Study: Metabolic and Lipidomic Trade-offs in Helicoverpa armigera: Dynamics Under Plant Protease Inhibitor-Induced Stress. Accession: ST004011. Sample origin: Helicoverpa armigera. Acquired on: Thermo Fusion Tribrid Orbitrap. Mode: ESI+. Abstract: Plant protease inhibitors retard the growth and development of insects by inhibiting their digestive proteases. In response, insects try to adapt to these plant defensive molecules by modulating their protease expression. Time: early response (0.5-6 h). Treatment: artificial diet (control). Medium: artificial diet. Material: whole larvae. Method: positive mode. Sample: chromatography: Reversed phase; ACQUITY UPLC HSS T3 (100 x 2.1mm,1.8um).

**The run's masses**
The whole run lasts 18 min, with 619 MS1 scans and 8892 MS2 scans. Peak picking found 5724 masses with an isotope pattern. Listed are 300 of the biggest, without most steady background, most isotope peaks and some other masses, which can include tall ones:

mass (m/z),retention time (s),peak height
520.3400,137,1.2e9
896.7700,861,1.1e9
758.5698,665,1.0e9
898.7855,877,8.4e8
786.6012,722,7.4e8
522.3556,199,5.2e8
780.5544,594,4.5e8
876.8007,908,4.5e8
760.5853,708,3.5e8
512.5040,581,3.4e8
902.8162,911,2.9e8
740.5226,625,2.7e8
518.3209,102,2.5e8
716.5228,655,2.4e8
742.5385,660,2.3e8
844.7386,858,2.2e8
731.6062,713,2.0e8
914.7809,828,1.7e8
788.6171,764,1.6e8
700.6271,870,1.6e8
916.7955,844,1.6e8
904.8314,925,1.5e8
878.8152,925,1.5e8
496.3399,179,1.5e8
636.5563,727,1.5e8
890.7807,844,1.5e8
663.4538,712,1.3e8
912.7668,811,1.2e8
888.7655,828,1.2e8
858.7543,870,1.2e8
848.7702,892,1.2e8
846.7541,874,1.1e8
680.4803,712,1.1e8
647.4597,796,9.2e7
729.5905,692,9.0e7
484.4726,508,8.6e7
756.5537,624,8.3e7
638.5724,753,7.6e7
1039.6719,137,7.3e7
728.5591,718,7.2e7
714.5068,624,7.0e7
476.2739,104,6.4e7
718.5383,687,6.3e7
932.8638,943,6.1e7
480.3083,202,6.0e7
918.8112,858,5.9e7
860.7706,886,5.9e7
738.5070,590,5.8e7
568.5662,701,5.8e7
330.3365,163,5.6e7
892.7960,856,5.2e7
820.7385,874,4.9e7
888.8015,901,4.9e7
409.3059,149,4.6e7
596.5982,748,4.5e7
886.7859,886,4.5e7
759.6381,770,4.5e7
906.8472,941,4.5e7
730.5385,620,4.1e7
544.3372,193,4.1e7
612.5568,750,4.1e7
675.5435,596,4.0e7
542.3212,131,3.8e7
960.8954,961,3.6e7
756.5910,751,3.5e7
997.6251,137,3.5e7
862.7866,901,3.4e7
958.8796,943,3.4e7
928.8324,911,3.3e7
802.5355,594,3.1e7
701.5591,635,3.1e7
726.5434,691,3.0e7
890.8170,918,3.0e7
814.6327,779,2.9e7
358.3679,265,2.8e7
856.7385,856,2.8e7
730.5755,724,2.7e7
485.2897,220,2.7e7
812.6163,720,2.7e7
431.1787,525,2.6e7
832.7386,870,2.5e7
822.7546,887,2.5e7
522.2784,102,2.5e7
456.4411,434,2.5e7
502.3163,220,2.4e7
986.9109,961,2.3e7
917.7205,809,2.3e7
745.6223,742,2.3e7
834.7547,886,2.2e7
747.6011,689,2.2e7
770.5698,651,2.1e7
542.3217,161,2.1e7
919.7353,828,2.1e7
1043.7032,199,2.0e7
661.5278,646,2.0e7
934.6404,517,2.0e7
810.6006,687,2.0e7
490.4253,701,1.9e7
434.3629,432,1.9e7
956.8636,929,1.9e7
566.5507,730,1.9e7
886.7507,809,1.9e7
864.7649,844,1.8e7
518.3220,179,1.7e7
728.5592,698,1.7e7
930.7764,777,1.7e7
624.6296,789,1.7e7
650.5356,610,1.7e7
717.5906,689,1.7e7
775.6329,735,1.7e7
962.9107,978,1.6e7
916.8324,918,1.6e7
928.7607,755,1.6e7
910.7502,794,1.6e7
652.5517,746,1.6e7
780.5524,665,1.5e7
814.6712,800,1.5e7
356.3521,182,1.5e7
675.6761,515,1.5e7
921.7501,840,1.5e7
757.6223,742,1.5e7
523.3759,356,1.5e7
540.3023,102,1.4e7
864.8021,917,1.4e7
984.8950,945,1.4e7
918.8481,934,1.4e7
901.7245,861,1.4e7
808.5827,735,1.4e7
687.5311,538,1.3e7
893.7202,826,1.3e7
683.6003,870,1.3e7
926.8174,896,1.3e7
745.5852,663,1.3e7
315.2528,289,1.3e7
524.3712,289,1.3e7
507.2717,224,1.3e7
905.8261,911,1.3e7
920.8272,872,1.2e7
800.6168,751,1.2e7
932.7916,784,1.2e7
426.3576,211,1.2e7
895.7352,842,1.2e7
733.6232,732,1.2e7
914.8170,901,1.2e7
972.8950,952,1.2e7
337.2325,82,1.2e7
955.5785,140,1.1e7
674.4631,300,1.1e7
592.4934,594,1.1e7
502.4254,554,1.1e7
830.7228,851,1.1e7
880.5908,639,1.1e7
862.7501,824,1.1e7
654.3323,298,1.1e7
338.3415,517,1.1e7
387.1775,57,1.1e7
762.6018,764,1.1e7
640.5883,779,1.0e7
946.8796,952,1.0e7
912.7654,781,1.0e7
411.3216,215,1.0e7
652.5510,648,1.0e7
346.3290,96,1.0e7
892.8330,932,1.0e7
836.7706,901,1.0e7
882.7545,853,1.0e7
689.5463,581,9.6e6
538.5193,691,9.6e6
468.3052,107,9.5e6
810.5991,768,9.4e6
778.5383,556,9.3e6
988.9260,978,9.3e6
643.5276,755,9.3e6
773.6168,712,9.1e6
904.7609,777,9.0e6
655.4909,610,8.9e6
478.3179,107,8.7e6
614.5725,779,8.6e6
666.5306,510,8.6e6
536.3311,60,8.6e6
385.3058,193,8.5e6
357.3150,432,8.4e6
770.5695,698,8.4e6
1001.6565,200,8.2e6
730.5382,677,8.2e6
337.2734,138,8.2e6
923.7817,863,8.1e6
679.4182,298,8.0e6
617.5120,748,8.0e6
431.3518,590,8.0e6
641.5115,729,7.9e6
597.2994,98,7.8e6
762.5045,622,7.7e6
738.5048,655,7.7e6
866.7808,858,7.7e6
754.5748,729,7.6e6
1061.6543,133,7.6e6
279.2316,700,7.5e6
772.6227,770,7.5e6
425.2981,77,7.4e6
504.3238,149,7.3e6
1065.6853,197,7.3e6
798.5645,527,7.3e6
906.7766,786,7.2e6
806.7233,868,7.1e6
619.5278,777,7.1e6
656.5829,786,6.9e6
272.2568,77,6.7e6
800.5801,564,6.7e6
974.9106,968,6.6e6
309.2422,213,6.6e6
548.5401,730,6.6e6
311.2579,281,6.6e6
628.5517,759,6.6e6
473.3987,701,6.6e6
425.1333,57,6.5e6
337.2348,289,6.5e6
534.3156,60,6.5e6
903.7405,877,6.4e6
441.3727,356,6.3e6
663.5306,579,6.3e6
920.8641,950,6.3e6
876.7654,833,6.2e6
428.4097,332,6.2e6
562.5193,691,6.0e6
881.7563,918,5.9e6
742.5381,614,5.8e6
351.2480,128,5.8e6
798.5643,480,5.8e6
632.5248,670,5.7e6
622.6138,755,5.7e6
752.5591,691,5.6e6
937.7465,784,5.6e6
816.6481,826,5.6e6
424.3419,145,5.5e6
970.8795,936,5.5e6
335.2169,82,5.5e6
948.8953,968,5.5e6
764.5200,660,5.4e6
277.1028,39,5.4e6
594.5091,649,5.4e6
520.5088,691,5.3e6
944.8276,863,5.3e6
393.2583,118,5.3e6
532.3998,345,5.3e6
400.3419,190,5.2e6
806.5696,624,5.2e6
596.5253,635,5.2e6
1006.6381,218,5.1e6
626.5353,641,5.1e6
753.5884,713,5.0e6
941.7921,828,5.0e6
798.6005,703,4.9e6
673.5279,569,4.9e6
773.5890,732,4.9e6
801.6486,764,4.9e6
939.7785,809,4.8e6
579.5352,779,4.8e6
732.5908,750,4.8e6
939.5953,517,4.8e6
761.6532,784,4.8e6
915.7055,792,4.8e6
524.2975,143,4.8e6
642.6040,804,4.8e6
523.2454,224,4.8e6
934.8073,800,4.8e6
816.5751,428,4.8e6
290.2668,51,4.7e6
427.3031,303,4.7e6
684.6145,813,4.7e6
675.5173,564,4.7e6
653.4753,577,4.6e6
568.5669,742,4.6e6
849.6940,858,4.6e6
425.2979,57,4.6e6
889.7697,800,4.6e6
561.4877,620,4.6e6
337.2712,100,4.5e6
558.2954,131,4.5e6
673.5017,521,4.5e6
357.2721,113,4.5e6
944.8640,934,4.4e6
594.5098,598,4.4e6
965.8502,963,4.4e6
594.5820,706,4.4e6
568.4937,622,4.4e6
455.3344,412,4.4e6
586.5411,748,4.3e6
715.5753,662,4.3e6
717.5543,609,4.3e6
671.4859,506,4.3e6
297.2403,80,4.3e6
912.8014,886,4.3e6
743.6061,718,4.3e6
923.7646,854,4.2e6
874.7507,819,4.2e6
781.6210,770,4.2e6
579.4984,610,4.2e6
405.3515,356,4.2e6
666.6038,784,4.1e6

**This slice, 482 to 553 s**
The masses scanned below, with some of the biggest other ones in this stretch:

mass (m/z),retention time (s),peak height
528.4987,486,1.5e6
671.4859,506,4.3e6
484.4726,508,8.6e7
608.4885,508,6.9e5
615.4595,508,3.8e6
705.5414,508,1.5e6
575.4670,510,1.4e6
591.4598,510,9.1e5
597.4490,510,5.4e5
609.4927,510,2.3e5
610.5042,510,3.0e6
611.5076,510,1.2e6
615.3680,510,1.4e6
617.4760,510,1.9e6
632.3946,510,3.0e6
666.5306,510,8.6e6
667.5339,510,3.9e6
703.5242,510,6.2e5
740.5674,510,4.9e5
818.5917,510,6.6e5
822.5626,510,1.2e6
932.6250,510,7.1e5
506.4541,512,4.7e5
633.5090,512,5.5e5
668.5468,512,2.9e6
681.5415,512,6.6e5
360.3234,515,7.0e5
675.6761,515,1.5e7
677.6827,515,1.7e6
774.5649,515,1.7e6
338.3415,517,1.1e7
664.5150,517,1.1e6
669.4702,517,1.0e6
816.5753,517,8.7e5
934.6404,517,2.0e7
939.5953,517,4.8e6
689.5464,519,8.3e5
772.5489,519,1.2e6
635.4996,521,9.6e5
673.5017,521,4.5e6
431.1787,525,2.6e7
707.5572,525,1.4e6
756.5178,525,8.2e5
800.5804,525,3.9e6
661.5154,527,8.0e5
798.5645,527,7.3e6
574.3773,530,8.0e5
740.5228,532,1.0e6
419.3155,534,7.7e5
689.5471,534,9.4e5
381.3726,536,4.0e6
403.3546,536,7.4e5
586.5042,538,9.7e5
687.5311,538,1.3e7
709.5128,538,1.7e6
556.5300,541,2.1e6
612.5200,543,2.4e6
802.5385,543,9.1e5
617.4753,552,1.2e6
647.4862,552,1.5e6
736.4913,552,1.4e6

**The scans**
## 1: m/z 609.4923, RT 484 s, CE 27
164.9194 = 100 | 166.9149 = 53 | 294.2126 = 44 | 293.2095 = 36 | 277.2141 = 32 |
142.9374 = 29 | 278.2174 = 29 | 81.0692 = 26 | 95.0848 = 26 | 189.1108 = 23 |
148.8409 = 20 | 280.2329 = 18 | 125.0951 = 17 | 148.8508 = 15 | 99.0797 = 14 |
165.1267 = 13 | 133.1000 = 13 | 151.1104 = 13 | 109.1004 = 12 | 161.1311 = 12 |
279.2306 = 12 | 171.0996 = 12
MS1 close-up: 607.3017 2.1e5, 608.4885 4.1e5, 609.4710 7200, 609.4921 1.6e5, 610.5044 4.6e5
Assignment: Fragments with one fitting formula: 165.1267 C11H17O+, 161.1311 C12H17+, 151.1104 C10H15O+, 133.1000 C10H13+, 125.0951 C8H13O+, 109.1004 C8H13+, 99.0797 C6H11O+, 95.0848 C7H11+, 81.0692 C6H9+.

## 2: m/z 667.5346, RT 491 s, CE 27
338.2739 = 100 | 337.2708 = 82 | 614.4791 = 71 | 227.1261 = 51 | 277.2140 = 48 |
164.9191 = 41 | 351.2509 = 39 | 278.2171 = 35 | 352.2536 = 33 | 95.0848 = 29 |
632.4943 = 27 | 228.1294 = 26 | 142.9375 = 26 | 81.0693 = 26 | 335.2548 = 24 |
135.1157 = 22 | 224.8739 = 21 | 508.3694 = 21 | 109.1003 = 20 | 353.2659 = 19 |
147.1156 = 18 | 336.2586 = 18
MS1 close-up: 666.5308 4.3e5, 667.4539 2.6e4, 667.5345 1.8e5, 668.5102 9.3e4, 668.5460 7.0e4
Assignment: Best ion formula, uncertain: C39H72NO7+. What was isolated is the M+1 isotope of that ion.

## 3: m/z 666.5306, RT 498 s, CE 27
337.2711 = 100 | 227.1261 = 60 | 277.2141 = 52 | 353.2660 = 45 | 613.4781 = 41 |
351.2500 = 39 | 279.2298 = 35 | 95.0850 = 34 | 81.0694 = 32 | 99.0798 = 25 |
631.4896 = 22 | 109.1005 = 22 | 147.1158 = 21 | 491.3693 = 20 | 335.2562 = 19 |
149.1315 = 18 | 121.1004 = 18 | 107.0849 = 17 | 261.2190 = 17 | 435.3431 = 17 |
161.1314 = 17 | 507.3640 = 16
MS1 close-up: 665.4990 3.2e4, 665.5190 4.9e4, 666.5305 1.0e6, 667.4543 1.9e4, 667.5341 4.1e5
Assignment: Best ion formula, uncertain: C39H72NO7+. Likely class: Glycerolipids.
Assigned peaks: 631.4896 C39H67O6+; 613.4781 C39H65O5+; 507.3640 C30H51O6+; 491.3693 C30H51O5+; 435.3431 C27H47O4+; 353.2660 C21H37O4+; 351.2500 C21H35O4+; 337.2711 C21H37O3+; 335.2562 C21H35O3+; 279.2298 C18H31O2+; 277.2141 C18H29O2+; 261.2190 C18H29O+; 227.1261 C12H19O4+; 161.1314 C12H17+; 149.1315 C11H17+; 147.1158 C11H15+; 121.1004 C9H13+; 109.1005 C8H13+; 107.0849 C8H11+; 99.0798 C6H11O+; 95.0850 C7H11+; 81.0694 C6H9+

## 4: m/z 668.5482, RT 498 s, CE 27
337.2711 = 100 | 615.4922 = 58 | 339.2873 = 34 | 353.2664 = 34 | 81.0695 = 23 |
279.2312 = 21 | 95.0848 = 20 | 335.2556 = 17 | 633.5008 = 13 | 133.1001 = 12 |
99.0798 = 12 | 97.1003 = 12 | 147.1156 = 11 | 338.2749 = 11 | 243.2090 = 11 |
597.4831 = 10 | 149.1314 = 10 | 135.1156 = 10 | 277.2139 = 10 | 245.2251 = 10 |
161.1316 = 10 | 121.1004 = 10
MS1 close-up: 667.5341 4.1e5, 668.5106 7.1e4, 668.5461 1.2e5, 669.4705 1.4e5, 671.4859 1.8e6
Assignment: Best ion formula, uncertain: C39H74NO7+.
Assigned peaks: 615.4922 C39H67O5+; 597.4831 C39H65O4+; 353.2664 C21H37O4+; 339.2873 C21H39O3+; 337.2711 C21H37O3+; 335.2556 C21H35O3+; 279.2312 C18H31O2+; 277.2139 C18H29O2+; 245.2251 C18H29+; 243.2090 C18H27+; 161.1316 C12H17+; 149.1314 C11H17+; 147.1156 C11H15+; 135.1156 C10H15+; 133.1001 C10H13+; 121.1004 C9H13+; 99.0798 C6H11O+; 97.1003 C7H13+; 95.0848 C7H11+; 81.0695 C6H9+

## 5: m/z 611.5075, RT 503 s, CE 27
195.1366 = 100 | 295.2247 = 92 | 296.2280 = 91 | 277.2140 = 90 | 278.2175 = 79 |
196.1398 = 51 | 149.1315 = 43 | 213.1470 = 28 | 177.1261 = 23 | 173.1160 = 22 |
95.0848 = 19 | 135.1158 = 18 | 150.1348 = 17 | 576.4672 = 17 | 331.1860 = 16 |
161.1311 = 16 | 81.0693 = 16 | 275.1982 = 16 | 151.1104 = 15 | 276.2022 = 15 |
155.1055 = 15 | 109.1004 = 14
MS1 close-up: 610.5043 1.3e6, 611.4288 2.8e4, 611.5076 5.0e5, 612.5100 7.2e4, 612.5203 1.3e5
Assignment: C36H68NO6+; most likely C36H64O6 as [M+NH4]+. No structure assigned. What was isolated is the M+1 isotope of that ion.

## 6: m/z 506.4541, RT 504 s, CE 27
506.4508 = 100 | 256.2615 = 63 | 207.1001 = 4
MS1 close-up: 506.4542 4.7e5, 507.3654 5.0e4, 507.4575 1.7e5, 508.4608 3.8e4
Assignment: The ion is C30H61NNaO3+. This ion alone may not settle the call.
Assigned peaks: 506.4508 C30H61NNaO3+ (precursor); 256.2615 C16H34NO+

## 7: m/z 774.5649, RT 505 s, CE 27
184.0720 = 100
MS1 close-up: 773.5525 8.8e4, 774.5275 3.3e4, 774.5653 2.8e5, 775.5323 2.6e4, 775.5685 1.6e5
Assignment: C42H81NO9P+; most likely C42H80NO9P as [M+H]+. No structure assigned. Likely class: Glycerophospholipids.
Assigned peaks: 184.0720 C5H15NO4P+

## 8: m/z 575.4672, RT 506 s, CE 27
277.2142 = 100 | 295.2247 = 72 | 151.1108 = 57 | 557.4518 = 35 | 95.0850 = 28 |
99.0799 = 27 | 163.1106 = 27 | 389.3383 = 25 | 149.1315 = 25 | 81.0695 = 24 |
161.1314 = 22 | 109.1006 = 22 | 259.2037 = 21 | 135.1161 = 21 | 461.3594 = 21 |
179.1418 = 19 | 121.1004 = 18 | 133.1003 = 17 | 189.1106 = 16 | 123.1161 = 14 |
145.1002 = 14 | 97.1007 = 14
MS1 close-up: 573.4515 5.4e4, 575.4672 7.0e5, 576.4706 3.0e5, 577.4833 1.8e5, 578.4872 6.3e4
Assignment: Best ion formula, uncertain: C36H63O5+. This scan alone may not settle the call.
Assigned peaks: 557.4518 C36H61O4+; 461.3594 C29H49O4+; 389.3383 C26H45O2+; 295.2247 C18H31O3+; 277.2142 C18H29O2+; 259.2037 C18H27O+; 189.1106 C9H17O4+; 179.1418 C12H19O+; 163.1106 C11H15O+; 161.1314 C12H17+; 151.1108 C10H15O+; 149.1315 C11H17+; 145.1002 C11H13+; 135.1161 C10H15+; 133.1003 C10H13+; 123.1161 C9H15+; 121.1004 C9H13+; 109.1006 C8H13+; 99.0799 C6H11O+; 97.1007 C7H13+; 95.0850 C7H11+; 81.0695 C6H9+

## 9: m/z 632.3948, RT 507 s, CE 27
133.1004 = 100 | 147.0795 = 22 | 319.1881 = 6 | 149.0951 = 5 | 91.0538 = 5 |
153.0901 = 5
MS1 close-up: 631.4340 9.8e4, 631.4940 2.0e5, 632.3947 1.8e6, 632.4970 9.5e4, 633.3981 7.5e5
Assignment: Ranked ion formulas (unconfirmed): C39H54NO6+ 0.82. If C39H54NO6+: fragments: 319.1881 C19H27O4+, 153.0901 C9H13O2+, 149.0951 C10H13O+, 147.0795 C10H11O+, 133.1004 C10H13+, 91.0538 C7H7+.

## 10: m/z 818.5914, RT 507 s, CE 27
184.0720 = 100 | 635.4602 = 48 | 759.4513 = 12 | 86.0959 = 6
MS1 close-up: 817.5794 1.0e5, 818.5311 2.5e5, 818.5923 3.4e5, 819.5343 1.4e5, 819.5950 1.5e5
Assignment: [M+H]+ of PC 36:2;O2, C44H84NO10P.
Assigned peaks: 635.4602 C34H68O8P+; 184.0720 C5H15NO4P+; 86.0959 C5H12N+

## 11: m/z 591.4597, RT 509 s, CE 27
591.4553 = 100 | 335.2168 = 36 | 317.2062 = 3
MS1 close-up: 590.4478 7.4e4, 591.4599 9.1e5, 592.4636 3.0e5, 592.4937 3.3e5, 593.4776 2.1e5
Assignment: The ion is C34H64NaO6+.
Assigned peaks: 591.4553 C34H64NaO6+ (precursor); 335.2168 C18H32NaO4+; 317.2062 C18H30NaO3+

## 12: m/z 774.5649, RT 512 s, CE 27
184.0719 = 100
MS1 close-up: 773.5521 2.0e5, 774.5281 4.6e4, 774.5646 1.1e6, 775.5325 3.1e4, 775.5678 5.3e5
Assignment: Probably PC 34:2;O, C42H80NO9P, as [M+H]+.
Assigned peaks: 184.0719 C5H15NO4P+

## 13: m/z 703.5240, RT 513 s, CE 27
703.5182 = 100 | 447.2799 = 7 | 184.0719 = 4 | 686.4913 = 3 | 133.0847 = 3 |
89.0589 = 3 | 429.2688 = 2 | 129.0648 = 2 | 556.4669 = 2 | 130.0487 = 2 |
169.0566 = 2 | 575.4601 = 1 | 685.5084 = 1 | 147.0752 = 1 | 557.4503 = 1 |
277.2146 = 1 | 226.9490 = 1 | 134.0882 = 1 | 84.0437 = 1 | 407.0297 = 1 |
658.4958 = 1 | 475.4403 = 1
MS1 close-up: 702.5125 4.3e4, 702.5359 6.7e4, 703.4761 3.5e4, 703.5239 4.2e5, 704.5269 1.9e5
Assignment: Neutral losses: H2O to 685.5084. Fragments with one fitting formula: 147.0752 C5H11N2O3+, 133.0847 C6H13O3+, 130.0487 C5H8NO3+, 129.0648 C5H9N2O2+, 89.0589 C4H9O2+, 84.0437 C4H6NO+. Often a marker: 133.0847 (polyethylene glycol unit), 89.0589 (polyethylene glycol unit); isomers are possible.

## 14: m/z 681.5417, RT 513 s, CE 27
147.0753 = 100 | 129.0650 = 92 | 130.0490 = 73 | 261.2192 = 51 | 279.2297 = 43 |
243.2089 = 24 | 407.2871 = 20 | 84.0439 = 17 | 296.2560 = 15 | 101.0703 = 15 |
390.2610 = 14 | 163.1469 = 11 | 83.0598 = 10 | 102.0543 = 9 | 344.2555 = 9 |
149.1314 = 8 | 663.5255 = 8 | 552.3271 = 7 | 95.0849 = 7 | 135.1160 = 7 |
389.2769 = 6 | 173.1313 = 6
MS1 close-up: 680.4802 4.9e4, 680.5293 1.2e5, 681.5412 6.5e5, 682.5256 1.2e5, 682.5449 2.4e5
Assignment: Best ion formula, uncertain: C39H73N2O7+. Likely class: Carboxylic acids and derivatives.
Assigned peaks: 663.5255 C39H71N2O6+; 407.2871 C23H39N2O4+; 344.2555 C22H34NO2+; 296.2560 C18H34NO2+; 279.2297 C18H31O2+; 261.2192 C18H29O+; 243.2089 C18H27+; 173.1313 C13H17+; 163.1469 C12H19+; 149.1314 C11H17+; 147.0753 C5H11N2O3+; 135.1160 C10H15+; 130.0490 C5H8NO3+; 129.0650 C5H9N2O2+; 102.0543 C4H8NO2+; 101.0703 C4H9N2O+; 95.0849 C7H11+; 84.0439 C4H6NO+; 83.0598 C4H7N2+

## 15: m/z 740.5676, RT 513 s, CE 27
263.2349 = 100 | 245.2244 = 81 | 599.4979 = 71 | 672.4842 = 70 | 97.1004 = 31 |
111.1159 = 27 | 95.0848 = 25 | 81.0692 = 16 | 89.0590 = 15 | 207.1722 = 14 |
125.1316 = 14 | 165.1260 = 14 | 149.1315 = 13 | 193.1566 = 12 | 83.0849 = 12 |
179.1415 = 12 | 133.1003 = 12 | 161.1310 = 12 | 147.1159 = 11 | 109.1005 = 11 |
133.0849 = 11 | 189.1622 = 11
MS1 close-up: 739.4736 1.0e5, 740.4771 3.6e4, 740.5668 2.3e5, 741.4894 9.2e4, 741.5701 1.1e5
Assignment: Ranked ion formulas (unconfirmed): C42H78NO9+ 0.80. The first would be C42H77NO9 as [M+H]+. If C42H78NO9+: peaks explained: 599.4979 C39H67O4+, 263.2349 C18H31O+, 245.2244 C18H29+, 207.1722 C14H23O+, 193.1566 C13H21O+, 189.1622 C14H21+, 179.1415 C12H19O+, 165.1260 C11H17O+, 161.1310 C12H17+, 149.1315 C11H17+, 147.1159 C11H15+, 133.1003 C10H13+, 125.1316 C9H17+, 111.1159 C8H15+, 109.1005 C8H13+, 97.1004 C7H13+, 95.0848 C7H11+, 83.0849 C6H11+, 81.0692 C6H9+.

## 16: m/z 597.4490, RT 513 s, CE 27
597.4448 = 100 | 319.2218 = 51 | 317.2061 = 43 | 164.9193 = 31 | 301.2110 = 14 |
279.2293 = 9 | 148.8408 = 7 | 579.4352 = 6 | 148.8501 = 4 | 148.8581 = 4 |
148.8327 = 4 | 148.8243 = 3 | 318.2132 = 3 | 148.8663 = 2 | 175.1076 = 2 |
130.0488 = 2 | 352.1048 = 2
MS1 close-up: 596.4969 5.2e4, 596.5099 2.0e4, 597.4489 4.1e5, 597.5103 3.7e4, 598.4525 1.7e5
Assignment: Best ion formula, uncertain: C36H62NaO5+. This ion alone may not settle the call.
Assigned peaks: 597.4448 C36H62NaO5+ (precursor); 579.4352 C36H60NaO4+; 319.2218 C18H32NaO3+; 317.2061 C18H30NaO3+; 301.2110 C18H30NaO2+; 279.2293 C18H31O2+; 175.1076 C10H16NaO+

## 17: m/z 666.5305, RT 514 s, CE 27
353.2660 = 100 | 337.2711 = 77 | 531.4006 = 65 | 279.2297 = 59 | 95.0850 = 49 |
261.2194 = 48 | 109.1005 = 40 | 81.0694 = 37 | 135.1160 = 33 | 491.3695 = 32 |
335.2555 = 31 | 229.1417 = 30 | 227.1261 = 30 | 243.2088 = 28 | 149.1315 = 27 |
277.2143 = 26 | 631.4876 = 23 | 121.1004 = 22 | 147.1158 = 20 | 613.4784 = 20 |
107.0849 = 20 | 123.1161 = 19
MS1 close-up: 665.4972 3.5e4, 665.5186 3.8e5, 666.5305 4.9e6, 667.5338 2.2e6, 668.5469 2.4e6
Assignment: Best ion formula, uncertain: C39H72NO7+.
Assigned peaks: 631.4876 C39H67O6+; 613.4784 C39H65O5+; 491.3695 C30H51O5+; 353.2660 C21H37O4+; 337.2711 C21H37O3+; 335.2555 C21H35O3+; 279.2297 C18H31O2+; 277.2143 C18H29O2+; 261.2194 C18H29O+; 243.2088 C18H27+; 229.1417 C12H21O4+; 227.1261 C12H19O4+; 149.1315 C11H17+; 147.1158 C11H15+; 135.1160 C10H15+; 123.1161 C9H15+; 121.1004 C9H13+; 109.1005 C8H13+; 107.0849 C8H11+; 95.0850 C7H11+; 81.0694 C6H9+

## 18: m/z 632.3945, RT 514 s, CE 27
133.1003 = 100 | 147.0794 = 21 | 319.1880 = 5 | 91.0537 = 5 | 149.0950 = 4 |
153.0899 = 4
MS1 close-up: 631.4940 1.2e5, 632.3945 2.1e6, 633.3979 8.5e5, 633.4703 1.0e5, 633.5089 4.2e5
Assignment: Ranked ion formulas (unconfirmed): C39H54NO6+ 0.83. If C39H54NO6+: assigned product ions: 319.1880 C19H27O4+, 153.0899 C9H13O2+, 149.0950 C10H13O+, 147.0794 C10H11O+, 133.1003 C10H13+, 91.0537 C7H7+.

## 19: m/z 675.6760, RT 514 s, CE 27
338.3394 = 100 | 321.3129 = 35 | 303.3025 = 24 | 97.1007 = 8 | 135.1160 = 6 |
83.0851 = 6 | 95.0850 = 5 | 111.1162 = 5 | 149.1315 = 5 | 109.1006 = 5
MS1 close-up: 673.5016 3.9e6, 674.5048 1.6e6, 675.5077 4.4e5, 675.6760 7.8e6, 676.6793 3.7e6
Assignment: The ion is C44H87N2O2+.
Assigned peaks: 338.3394 C22H44NO+; 321.3129 C22H41O+; 303.3025 C22H39+; 149.1315 C11H17+; 135.1160 C10H15+; 111.1162 C8H15+; 109.1006 C8H13+; 97.1007 C7H13+; 95.0850 C7H11+; 83.0851 C6H11+

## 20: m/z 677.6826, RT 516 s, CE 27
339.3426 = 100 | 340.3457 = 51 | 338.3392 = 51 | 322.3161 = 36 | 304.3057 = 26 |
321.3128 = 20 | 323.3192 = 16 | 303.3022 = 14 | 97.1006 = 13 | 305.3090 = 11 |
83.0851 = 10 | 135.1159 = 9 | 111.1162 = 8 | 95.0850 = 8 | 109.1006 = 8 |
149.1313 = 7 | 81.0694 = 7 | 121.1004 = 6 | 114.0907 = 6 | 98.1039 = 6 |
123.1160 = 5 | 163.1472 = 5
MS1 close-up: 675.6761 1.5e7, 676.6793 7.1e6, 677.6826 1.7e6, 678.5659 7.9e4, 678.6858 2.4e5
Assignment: Best ion formula, uncertain: C44H87N2O2+. What was isolated is the M+2 isotope of that ion.

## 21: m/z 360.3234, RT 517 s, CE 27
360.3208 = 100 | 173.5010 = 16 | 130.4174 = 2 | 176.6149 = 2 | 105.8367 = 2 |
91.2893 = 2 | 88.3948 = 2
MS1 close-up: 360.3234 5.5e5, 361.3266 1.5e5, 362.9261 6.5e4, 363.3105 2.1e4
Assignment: The ion is C22H43NNaO+. This ion alone may not settle the call.

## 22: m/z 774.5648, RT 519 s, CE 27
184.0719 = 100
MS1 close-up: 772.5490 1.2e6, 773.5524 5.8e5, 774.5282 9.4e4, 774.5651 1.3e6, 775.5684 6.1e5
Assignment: C42H81NO9P+; most likely C42H80NO9P as [M+H]+. No structure assigned. Likely class: Glycerophospholipids.
Assigned peaks: 184.0719 C5H15NO4P+

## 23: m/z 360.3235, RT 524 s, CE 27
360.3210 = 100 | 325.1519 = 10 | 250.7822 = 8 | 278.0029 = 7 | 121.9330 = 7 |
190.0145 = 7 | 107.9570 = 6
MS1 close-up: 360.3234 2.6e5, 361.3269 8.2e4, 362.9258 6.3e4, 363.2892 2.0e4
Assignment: The ion is C22H43NNaO+. This ion alone may not settle the call.

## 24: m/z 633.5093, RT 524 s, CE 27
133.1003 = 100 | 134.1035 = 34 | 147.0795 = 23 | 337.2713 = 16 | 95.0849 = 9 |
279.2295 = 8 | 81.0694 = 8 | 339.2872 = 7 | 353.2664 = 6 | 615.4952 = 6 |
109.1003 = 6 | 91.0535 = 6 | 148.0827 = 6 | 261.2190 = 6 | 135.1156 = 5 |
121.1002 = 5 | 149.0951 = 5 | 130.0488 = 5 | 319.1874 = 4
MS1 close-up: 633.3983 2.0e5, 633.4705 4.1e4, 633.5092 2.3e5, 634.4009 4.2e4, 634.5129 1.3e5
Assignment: Best ion formula, uncertain: C39H69O6+. The call may need more than this one scan. The spectrum may be mixed.
Assigned peaks: 615.4952 C39H67O5+; 353.2664 C21H37O4+; 339.2872 C21H39O3+; 337.2713 C21H37O3+; 319.1874 C19H27O4+; 279.2295 C18H31O2+; 261.2190 C18H29O+; 149.0951 C10H13O+; 147.0795 C10H11O+; 135.1156 C10H15+; 133.1003 C10H13+; 121.1002 C9H13+; 109.1003 C8H13+; 95.0849 C7H11+; 91.0535 C7H7+; 81.0694 C6H9+

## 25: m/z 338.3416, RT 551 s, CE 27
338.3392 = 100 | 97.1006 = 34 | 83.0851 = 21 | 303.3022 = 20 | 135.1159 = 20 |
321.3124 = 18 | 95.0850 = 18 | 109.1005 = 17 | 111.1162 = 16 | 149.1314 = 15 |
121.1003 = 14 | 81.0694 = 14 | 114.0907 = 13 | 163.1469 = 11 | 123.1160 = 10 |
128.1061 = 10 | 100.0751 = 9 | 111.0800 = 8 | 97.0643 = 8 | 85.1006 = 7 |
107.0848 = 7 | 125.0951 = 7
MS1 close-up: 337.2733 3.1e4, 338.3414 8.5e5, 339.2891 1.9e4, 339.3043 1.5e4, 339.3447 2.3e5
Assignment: This mass peaks at the same time as that of scan 21, and the two masses fit one molecule, C22H43NO, as [M+Na]+ there and [M+H]+ here. Lipid FA 22:1 amide (C22H43NO, [M+H]+), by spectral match. (fatty acid amide).
Assigned peaks: 338.3392 C22H44NO+ (precursor); 321.3124 C22H41O+; 303.3022 C22H39+; 163.1469 C12H19+; 149.1314 C11H17+; 135.1159 C10H15+; 128.1061 C7H14NO+; 125.0951 C8H13O+; 123.1160 C9H15+; 121.1003 C9H13+; 114.0907 C6H12NO+; 111.1162 C8H15+; 111.0800 C7H11O+; 109.1005 C8H13+; 107.0848 C8H11+; 100.0751 C5H10NO+; 97.1006 C7H13+; 97.0643 C6H9O+; 95.0850 C7H11+; 85.1006 C6H13+; 83.0851 C6H11+; 81.0694 C6H9+

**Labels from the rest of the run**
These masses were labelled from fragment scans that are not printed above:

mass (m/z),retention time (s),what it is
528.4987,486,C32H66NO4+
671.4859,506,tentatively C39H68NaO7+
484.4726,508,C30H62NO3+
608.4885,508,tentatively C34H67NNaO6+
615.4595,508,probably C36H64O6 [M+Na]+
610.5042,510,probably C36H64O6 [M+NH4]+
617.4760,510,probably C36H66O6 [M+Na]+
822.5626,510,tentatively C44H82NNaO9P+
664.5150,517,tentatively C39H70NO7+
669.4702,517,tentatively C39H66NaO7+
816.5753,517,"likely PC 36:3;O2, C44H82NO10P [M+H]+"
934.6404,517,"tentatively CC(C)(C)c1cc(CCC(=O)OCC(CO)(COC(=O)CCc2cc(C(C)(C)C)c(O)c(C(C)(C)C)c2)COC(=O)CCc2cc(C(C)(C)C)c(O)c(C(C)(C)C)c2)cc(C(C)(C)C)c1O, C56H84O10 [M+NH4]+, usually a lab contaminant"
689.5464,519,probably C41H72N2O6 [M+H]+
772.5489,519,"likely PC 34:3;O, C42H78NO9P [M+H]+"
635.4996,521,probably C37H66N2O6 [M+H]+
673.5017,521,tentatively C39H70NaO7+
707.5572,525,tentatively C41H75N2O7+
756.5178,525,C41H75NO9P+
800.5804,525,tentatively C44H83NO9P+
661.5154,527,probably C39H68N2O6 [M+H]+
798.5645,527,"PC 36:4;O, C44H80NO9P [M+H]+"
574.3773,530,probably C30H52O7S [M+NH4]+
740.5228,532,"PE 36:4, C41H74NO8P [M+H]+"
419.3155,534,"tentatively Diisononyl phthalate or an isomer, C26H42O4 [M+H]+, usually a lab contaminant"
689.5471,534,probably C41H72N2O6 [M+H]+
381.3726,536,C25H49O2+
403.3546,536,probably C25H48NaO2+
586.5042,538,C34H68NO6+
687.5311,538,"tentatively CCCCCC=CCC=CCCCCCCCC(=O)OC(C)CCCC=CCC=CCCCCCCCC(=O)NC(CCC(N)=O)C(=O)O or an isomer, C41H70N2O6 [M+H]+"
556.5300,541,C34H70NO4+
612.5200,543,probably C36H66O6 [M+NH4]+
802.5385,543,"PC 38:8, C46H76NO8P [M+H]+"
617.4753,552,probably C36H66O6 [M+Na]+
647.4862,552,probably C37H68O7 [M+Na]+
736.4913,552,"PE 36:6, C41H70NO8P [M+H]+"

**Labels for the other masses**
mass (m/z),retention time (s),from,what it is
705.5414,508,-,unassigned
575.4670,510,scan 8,tentatively C36H63O5+
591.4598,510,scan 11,C34H64NaO6+
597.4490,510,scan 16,tentatively C36H62NaO5+
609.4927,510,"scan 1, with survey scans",probably an isotope peak of 608.4885
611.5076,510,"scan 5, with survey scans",probably an isotope peak of 610.5042
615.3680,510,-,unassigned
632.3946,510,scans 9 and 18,unassigned
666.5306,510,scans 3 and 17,tentatively C39H72NO7+
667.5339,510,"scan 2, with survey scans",probably an isotope peak of 666.5306
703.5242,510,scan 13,unassigned
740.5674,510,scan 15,unassigned
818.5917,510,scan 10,"PC 36:2;O2, C44H84NO10P [M+H]+"
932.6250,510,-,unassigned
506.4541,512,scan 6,probably C30H61NNaO3+
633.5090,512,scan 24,tentatively C39H69O6+ (the spectrum may be mixed)
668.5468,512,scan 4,tentatively C39H74NO7+
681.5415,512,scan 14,tentatively C39H73N2O7+
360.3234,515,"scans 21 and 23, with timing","probably [M+Na]+ of the molecule that gives 338.3415 (putatively FA 22:1 amide), usually a lab contaminant"
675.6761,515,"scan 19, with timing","probably [2M+H]+ of the molecule that gives 338.3415 (putatively FA 22:1 amide), usually a lab contaminant"
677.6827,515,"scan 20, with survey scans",probably an isotope peak of 675.6761
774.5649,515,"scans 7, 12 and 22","likely PC 34:2;O, C42H80NO9P [M+H]+"
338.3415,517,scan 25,"putatively FA 22:1 amide, C22H43NO [M+H]+, usually a lab contaminant"
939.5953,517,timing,"probably [M+Na]+ of the molecule that gives 934.6404 (C56H84O10), usually a lab contaminant"
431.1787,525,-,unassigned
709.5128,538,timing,probably [M+Na]+ of the molecule that gives 687.5311 (C41H70N2O6)

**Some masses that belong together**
- At 517 s, 3 masses probably come from one molecule, putatively FA 22:1 amide (C22H43NO), usually a lab contaminant: 338.3415 [M+H]+, 360.3234 [M+Na]+ and 675.6761 [2M+H]+.
- At 517 s, 2 masses probably come from one molecule, tentatively CC(C)(C)c1cc(CCC(=O)OCC(CO)(COC(=O)CCc2cc(C(C)(C)C)c(O)c(C(C)(C)C)c2)COC(=O)CCc2cc(C(C)(C)C)c(O)c(C(C)(C)C)c2)cc(C(C)(C)C)c1O (C56H84O10), usually a lab contaminant: 934.6404 [M+NH4]+ and 939.5953 [M+Na]+.
- At 538 s, 2 masses probably come from one molecule, tentatively CCCCCC=CCC=CCCCCCCCC(=O)OC(C)CCCC=CCC=CCCCCCCCC(=O)NC(CCC(N)=O)C(=O)O or an isomer (C41H70N2O6): 687.5311 [M+H]+ and 709.5128 [M+Na]+.